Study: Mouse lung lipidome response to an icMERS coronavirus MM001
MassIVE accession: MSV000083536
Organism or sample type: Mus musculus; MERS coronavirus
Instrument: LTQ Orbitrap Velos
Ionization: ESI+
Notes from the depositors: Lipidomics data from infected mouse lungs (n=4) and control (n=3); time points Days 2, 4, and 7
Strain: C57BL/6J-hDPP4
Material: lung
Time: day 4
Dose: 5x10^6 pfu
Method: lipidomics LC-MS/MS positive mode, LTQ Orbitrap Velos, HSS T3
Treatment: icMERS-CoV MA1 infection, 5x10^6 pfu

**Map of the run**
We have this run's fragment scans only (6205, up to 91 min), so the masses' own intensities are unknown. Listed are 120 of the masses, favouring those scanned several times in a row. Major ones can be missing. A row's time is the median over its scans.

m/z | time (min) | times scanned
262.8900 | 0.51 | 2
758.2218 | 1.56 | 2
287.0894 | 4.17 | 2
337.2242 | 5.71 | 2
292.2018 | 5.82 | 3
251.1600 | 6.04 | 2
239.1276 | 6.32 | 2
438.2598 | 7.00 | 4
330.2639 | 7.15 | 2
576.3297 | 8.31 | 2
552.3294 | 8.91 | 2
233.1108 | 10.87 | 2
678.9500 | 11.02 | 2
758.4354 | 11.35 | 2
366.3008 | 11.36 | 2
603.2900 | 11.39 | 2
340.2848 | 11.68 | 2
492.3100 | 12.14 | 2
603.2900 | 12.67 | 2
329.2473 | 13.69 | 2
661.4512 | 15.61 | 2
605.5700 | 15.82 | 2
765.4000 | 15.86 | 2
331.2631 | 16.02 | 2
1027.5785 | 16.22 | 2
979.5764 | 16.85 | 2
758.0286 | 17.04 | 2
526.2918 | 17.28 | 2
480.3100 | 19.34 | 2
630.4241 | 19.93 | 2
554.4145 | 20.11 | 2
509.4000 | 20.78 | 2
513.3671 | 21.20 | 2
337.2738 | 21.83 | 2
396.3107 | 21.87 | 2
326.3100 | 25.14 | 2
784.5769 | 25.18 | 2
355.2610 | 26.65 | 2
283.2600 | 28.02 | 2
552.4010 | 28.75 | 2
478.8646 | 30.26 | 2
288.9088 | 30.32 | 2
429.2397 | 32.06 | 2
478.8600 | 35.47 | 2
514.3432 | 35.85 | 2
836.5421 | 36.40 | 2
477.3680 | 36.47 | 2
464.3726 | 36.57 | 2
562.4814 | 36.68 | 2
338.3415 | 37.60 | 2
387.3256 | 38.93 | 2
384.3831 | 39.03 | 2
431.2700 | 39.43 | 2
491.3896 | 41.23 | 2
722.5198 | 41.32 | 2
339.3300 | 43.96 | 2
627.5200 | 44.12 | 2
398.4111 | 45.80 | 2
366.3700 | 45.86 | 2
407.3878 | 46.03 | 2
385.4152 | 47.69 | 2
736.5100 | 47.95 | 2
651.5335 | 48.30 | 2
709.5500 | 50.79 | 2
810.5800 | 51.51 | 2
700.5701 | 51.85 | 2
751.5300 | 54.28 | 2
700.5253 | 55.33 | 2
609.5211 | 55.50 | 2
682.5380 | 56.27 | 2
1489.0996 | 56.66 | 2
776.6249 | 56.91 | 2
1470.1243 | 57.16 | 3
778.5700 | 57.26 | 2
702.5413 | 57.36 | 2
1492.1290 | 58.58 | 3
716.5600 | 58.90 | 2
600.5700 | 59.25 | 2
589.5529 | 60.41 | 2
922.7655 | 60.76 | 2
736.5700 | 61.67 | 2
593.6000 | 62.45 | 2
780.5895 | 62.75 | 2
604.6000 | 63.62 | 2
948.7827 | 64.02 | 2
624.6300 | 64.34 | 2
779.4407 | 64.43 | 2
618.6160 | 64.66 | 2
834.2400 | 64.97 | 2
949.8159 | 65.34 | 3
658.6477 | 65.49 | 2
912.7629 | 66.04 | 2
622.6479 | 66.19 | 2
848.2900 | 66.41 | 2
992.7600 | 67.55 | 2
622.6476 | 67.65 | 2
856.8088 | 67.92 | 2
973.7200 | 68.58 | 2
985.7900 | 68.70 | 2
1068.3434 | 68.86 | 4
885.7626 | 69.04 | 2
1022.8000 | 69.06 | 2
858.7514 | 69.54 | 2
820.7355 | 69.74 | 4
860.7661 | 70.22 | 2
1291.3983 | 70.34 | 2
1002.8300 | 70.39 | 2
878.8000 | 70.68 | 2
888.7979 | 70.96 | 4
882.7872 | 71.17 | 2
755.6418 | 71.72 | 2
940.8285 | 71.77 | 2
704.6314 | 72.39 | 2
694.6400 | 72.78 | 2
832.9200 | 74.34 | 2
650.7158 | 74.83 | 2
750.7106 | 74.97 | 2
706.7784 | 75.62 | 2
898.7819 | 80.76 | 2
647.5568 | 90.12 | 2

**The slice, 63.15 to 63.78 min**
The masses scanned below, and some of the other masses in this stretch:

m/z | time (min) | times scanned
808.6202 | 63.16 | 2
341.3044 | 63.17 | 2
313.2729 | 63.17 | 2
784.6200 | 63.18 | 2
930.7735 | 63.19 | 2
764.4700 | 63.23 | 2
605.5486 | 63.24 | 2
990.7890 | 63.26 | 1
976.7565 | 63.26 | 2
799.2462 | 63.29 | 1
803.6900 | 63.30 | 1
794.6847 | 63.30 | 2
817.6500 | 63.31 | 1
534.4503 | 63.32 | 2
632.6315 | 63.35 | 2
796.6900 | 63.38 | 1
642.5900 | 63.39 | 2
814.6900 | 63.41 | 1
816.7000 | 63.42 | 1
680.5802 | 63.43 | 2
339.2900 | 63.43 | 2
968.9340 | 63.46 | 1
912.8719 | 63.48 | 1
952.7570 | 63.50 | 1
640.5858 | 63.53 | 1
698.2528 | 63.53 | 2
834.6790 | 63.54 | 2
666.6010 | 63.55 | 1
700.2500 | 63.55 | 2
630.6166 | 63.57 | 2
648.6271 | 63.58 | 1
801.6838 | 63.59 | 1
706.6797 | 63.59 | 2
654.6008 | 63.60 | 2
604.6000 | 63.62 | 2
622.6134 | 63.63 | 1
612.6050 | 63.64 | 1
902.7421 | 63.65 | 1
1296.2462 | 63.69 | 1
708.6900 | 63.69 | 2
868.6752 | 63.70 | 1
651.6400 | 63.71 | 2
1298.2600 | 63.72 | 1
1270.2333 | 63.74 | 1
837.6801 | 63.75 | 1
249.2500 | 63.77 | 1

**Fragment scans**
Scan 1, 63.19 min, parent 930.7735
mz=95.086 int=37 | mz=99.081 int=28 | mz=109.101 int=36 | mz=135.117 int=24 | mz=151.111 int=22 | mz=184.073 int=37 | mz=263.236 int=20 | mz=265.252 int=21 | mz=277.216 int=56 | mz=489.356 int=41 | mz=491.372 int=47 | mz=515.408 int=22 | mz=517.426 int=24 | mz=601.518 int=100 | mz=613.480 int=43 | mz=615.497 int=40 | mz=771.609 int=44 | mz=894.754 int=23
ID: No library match. Formula: undetermined. Precursor loses 2 H2O to 894.754. Low-mass fragments fit 135.117 C10H15+, 109.101 C8H13+, 95.086 C7H11+.

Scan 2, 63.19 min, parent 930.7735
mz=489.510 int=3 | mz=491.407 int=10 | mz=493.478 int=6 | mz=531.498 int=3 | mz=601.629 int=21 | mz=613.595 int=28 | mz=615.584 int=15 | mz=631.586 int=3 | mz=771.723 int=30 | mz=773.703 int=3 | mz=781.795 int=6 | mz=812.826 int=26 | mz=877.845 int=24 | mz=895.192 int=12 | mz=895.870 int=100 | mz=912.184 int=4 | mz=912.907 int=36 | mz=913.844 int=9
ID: Composition C57H104NO8+; not identified further. A better scan would help confirm this. Much of the strong signal is not assigned to this ion.

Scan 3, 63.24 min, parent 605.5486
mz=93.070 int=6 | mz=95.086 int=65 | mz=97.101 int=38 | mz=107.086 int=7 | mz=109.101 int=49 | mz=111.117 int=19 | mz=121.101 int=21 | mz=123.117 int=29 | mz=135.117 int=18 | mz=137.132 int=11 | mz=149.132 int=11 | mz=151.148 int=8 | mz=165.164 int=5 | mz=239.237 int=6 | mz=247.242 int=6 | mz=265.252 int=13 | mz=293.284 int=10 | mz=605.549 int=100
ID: Likely formula C39H74O5 ([M+H-H2O]+, ion C39H73O4+). Confidence 0.94. Likely class: Glycerolipids.
Fragment ions:
  93.070: C7H9+
  95.086: C7H11+
  97.101: C7H13+
  107.086: C8H11+
  109.101: C8H13+
  111.117: C8H15+
  121.101: C9H13+
  123.117: C9H15+
  135.117: C10H15+
  137.132: C10H17+
  149.132: C11H17+
  151.148: C11H19+
  165.164: C12H21+
  239.237: C16H31O+
  247.242: C18H31+
  265.252: C18H33O+
  293.284: C20H37O+
  605.549: C39H73O4+ (precursor)

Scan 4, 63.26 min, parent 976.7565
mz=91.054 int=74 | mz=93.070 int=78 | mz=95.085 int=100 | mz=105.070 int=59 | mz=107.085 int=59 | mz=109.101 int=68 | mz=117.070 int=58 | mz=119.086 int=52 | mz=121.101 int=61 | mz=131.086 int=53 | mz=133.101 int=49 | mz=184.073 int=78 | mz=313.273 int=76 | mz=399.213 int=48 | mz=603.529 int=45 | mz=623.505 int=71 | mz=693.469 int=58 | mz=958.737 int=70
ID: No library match. Formula: undetermined. Low-mass fragments fit 133.101 C10H13+, 131.086 C10H11+, 121.101 C9H13+, 119.086 C9H11+, 117.070 C9H9+, 109.101 C8H13+, 107.085 C8H11+, 105.070 C8H9+, 95.085 C7H11+, 93.070 C7H9+, 91.054 C7H7+. Commonly read as 91.054 (benzyl or tropylium), though other structures fit.

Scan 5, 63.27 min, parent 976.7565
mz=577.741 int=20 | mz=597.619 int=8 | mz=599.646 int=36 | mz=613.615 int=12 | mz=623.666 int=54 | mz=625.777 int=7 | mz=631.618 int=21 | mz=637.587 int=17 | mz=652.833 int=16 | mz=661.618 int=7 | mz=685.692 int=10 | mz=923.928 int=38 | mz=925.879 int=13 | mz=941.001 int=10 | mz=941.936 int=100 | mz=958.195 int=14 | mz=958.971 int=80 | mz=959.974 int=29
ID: Tentative composition C61H102NO8+. A better scan would help confirm this.

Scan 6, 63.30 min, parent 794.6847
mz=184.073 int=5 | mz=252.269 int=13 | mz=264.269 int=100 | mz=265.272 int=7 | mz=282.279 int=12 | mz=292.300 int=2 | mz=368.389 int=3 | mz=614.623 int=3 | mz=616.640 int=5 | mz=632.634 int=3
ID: Likely formula C48H93NO8 ([M+H-H2O]+, ion C48H92NO7+). Confidence 0.99. Likely class: Sphingolipids.
Fragment ions:
  252.269: C17H34N+
  264.269: C18H34N+
  282.279: C18H36NO+
  616.640: C42H82NO+

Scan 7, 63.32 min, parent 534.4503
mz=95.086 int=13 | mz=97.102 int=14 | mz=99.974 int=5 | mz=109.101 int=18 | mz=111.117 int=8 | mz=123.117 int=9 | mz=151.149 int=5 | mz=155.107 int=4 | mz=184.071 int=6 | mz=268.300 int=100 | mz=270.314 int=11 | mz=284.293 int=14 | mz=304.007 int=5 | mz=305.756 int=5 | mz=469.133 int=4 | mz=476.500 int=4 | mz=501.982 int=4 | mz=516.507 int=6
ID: Tentative composition C33H60NO4+. Confidence 0.63.
Fragment ions:
  95.086: C7H11+
  97.102: C7H13+
  109.101: C8H13+
  111.117: C8H15+
  123.117: C9H15+
  151.149: C11H19+
  155.107: C9H15O2+
  268.300: C18H38N+
  270.314: C18H40N+
  284.293: C18H38NO+

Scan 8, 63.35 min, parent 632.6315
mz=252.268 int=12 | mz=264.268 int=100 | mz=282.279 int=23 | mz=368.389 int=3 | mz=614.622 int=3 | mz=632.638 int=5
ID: Fragments are those of a ceramide. Mass fits Cer 18:1;O2/24:0, C42H83NO3, as [M+H-H2O]+. Double-bond positions are not determined.
Fragment ions:
  252.268: C17H34N+
  264.268: C18H34N+
  282.279: C18H36NO+
  632.638: C42H82NO2+ (precursor)

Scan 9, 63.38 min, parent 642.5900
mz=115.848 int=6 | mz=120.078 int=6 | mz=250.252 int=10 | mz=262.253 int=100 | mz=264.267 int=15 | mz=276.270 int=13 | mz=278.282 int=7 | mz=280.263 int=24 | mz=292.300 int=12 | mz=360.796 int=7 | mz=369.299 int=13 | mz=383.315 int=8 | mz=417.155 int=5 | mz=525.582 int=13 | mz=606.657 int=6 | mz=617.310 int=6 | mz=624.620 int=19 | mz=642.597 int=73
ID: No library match. Ranked ion formulas (unconfirmed): C41H76N3O2+, score 0.15.

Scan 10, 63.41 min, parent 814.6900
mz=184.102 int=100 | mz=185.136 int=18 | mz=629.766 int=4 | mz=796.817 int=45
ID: Tentative composition C51H92NO6+. Much of the strong signal is not assigned to this ion.

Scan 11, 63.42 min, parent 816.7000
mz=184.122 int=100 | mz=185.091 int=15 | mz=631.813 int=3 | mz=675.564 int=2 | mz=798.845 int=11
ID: Tentative composition C51H92NO6+. The selected precursor is its M+2 isotope peak.

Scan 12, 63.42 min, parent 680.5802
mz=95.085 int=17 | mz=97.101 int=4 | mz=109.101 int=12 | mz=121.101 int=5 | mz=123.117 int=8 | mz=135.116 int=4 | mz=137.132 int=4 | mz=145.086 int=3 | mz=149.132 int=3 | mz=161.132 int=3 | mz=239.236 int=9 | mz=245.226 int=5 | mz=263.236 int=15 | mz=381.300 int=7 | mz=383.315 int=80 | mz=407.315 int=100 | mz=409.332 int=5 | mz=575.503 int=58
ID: Likely formula C41H74O6 ([M+NH4]+, ion C41H78NO6+). Confidence 0.96. Likely class: Glycerolipids.
Fragment ions:
  95.085: C7H11+
  97.101: C7H13+
  109.101: C8H13+
  121.101: C9H13+
  123.117: C9H15+
  137.132: C10H17+
  239.236: C16H31O+
  245.226: C18H29+
  263.236: C18H31O+
  381.300: C23H41O4+
  383.315: C23H43O4+
  407.315: C25H43O4+
  409.332: C25H45O4+
  575.503: C37H67O4+

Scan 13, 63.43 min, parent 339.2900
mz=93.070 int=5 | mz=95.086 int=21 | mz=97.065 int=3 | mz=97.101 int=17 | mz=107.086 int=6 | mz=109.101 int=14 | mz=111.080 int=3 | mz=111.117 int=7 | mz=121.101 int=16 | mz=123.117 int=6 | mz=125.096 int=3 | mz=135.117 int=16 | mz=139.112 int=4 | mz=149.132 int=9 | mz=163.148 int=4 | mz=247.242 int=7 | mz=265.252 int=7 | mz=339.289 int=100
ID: Likely formula C21H40O4 ([M+H-H2O]+, ion C21H39O3+). Confidence 0.84.
Fragment ions:
  93.070: C7H9+
  95.086: C7H11+
  97.065: C6H9O+
  97.101: C7H13+
  107.086: C8H11+
  109.101: C8H13+
  111.080: C7H11O+
  111.117: C8H15+
  121.101: C9H13+
  123.117: C9H15+
  125.096: C8H13O+
  135.117: C10H15+
  139.112: C9H15O+
  149.132: C11H17+
  163.148: C12H19+
  247.242: C18H31+ loss of C3H8O3
  265.252: C18H33O+ loss of C3H6O2
  339.289: C21H39O3+ (precursor)

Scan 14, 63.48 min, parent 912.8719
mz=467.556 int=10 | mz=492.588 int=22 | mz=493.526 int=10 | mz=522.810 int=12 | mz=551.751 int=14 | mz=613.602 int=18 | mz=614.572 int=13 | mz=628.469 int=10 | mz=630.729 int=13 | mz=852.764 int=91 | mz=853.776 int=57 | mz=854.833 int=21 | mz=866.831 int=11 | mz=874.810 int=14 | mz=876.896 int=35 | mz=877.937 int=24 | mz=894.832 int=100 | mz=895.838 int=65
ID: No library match. Formula: undetermined. Precursor loses HCl to 876.896, C2H6O to 866.831.

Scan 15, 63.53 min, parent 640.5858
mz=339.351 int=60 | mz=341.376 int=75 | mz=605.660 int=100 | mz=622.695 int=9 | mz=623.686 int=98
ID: Tentative composition C39H78NO5+. Much of the strong signal is not assigned to this ion.

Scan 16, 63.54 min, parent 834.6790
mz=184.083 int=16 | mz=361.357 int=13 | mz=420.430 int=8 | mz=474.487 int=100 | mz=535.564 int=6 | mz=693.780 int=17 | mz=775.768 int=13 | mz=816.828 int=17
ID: Tentative composition C50H92NO8+. A better scan would help confirm this.

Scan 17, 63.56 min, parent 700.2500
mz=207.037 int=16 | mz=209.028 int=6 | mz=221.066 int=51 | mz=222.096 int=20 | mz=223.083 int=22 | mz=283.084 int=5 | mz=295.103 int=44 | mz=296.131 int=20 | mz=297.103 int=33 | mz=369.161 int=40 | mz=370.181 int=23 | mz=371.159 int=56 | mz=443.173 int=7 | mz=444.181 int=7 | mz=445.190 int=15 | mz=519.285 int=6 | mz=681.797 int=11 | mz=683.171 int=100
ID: Reads as siloxane background ion. A better scan would help confirm this. Confidence 0.93.

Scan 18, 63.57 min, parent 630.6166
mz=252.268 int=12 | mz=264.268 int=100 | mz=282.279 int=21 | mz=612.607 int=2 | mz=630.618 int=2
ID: Likely formula C42H81NO3 ([M+H-H2O]+, ion C42H80NO2+). Confidence 1.00. Likely class: Sphingolipids.
Fragment ions:
  252.268: C17H34N+
  264.268: C18H34N+
  282.279: C18H36NO+
  630.618: C42H80NO2+ (precursor)

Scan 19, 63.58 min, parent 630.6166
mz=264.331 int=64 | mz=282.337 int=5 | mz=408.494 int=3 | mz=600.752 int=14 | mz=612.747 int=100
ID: Composition C42H80NO2+; not identified further. A better scan would help confirm this. Much of the strong signal is not assigned to this ion.

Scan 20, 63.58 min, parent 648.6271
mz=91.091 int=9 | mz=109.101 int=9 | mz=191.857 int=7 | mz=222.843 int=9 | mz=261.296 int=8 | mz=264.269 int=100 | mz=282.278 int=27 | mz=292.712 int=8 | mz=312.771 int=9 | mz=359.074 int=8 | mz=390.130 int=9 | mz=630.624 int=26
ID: Appears at about the same time as scan 18, and together they fit one molecule, C42H81NO3, as [M+H-H2O]+ there and [M+H]+ here. Lipid: Cer 18:1;O2/24:1 (C42H81NO3, [M+H]+). Double-bond positions are not determined.
Fragment ions:
  109.101: C8H13+
  264.269: C18H34N+
  282.278: C18H36NO+

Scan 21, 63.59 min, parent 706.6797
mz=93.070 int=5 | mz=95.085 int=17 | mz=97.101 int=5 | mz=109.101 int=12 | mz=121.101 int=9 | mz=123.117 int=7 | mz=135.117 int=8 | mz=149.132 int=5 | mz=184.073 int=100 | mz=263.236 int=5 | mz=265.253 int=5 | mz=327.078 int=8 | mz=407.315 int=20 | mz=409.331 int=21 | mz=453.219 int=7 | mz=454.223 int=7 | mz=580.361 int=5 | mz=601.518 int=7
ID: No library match. Formula: undetermined. Low-mass fragments fit 135.117 C10H15+, 123.117 C9H15+, 121.101 C9H13+, 109.101 C8H13+, 97.101 C7H13+, 95.085 C7H11+.

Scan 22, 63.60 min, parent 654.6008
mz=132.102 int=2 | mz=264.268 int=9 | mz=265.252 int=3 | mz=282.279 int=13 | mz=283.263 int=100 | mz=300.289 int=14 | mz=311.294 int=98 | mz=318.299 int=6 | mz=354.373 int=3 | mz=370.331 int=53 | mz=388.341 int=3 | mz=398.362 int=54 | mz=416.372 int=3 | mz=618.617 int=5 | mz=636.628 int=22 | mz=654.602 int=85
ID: Likely formula C40H79NO5 ([M+H]+, ion C40H80NO5+). Confidence 0.71. Likely class: Fatty Acyls.
Ranked candidates for C40H79NO5 [M+H]+:
  0.22 CCCCCCCCCCCCCCCCCC(=O)OCCN(CCO)CCOC(=O)CCCCCCCCCCCCCCC (in silico)
  0.78 not listed
Fragment ions:
  264.268: C18H34N+
  282.279: C18H36NO+
  283.263: C18H35O2+
  300.289: C18H38NO2+
  311.294: C20H39O2+
  318.299: C18H40NO3+
  370.331: C22H44NO3+
  398.362: C24H48NO3+
  654.602: C40H80NO5+ (precursor)

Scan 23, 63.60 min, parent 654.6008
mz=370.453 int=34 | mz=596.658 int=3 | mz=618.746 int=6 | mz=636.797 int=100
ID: Tentative composition C40H80NO5+. A better scan would help confirm this.

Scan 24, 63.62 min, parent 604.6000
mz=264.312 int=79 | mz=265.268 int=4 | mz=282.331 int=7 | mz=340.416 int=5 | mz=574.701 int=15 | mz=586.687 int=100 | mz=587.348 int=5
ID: Composition C40H78NO2+; not identified further. A better scan would help confirm this. Much of the strong signal is not assigned to this ion.

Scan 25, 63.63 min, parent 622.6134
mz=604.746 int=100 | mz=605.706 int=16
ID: Tentative composition C40H80NO3+. This ion alone may not settle the call.

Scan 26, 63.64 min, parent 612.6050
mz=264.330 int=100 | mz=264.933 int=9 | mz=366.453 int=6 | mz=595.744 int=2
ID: Tentative composition C42H78NO+. This ion alone may not settle the call. Much of the strong signal is not assigned to this ion.

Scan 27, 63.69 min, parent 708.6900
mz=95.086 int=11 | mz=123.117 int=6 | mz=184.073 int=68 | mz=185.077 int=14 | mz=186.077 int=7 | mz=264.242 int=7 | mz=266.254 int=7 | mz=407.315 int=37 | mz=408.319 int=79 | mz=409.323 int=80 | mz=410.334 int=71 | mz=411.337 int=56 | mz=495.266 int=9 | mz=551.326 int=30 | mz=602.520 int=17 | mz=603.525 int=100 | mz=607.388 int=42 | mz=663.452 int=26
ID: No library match. Formula: undetermined. Low-mass fragments fit 123.117 C9H15+, 95.086 C7H11+.

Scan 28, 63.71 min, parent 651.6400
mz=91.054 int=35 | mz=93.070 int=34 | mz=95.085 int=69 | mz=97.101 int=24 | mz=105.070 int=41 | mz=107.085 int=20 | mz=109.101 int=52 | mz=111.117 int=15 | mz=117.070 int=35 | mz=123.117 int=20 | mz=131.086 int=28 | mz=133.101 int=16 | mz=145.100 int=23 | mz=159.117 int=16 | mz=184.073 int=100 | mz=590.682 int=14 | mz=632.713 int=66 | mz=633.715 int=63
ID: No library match. Formula: undetermined. Low-mass fragments fit 159.117 C12H15+, 133.101 C10H13+, 131.086 C10H11+, 123.117 C9H15+, 117.070 C9H9+, 111.117 C8H15+, 109.101 C8H13+, 107.085 C8H11+, 105.070 C8H9+, 97.101 C7H13+, 95.085 C7H11+, 93.070 C7H9+, 91.054 C7H7+. Commonly read as 91.054 (benzyl or tropylium), though other structures fit.

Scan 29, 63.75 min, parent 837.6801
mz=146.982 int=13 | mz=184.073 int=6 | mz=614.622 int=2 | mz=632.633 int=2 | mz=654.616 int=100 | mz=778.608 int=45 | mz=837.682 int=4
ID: Probably SM 42:1;O2, C47H95N2O6P, as [M+Na]+. Confidence 0.83.
Fragment ions:
  146.982: C2H5NaO4P+
  778.608: C44H86NNaO6P+ loss of C3H9N
  837.682: C47H95N2NaO6P+ (precursor)

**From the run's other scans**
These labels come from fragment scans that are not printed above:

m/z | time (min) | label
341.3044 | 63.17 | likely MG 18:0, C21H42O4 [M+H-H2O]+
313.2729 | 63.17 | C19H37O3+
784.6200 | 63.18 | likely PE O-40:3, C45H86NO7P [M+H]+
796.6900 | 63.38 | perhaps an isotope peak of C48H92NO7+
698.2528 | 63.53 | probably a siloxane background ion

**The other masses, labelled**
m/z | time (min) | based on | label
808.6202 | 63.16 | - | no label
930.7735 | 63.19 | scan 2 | probably C57H104NO8+ (the spectrum may be mixed)
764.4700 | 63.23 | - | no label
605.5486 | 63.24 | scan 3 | probably C39H74O5 [M+H-H2O]+
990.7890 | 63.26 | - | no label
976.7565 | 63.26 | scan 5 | tentatively C61H102NO8+
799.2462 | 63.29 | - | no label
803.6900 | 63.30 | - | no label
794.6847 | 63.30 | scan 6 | probably C48H93NO8 [M+H-H2O]+
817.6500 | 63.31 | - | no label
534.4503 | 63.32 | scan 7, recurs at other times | tentatively C33H60NO4+ (perhaps background, or a peak's tail)
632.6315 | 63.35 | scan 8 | Cer 18:1;O2/24:0, C42H83NO3 [M+H-H2O]+
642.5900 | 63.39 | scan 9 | no label
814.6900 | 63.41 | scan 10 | tentatively C51H92NO6+ (the spectrum may be mixed)
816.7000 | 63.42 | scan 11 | perhaps an isotope peak of C51H92NO6+
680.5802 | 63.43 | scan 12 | probably C41H74O6 [M+NH4]+
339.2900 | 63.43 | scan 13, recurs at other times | probably C21H40O4 [M+H-H2O]+ (perhaps background, or a peak's tail)
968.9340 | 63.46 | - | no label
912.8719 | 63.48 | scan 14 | no label
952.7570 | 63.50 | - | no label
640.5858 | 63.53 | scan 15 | tentatively C39H78NO5+ (the spectrum may be mixed)
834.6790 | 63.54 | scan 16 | tentatively C50H92NO8+
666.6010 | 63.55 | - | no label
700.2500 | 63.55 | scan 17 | probably a siloxane background ion
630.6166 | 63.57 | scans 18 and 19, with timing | probably [M+H-H2O]+ of the molecule that gives 648.6271 (Cer 18:1;O2/24:1)
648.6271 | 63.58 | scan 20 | Cer 18:1;O2/24:1, C42H81NO3 [M+H]+
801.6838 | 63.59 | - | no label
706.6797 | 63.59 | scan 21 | no label
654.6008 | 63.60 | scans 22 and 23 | probably C40H79NO5 [M+H]+
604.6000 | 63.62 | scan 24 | probably C40H78NO2+ (the spectrum may be mixed)
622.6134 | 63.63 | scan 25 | tentatively C40H80NO3+
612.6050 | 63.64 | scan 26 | tentatively C42H78NO+ (the spectrum may be mixed)
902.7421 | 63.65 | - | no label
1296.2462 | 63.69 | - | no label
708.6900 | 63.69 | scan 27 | no label
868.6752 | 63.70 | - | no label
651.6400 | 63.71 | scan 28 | no label
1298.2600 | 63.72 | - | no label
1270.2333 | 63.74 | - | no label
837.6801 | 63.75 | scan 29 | likely SM 42:1;O2, C47H95N2O6P [M+Na]+
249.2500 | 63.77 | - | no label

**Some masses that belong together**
- At 63.58 min, 2 masses probably come from one molecule, Cer 18:1;O2/24:1 (C42H81NO3): 648.6271 [M+H]+ and 630.6166 [M+H-H2O]+.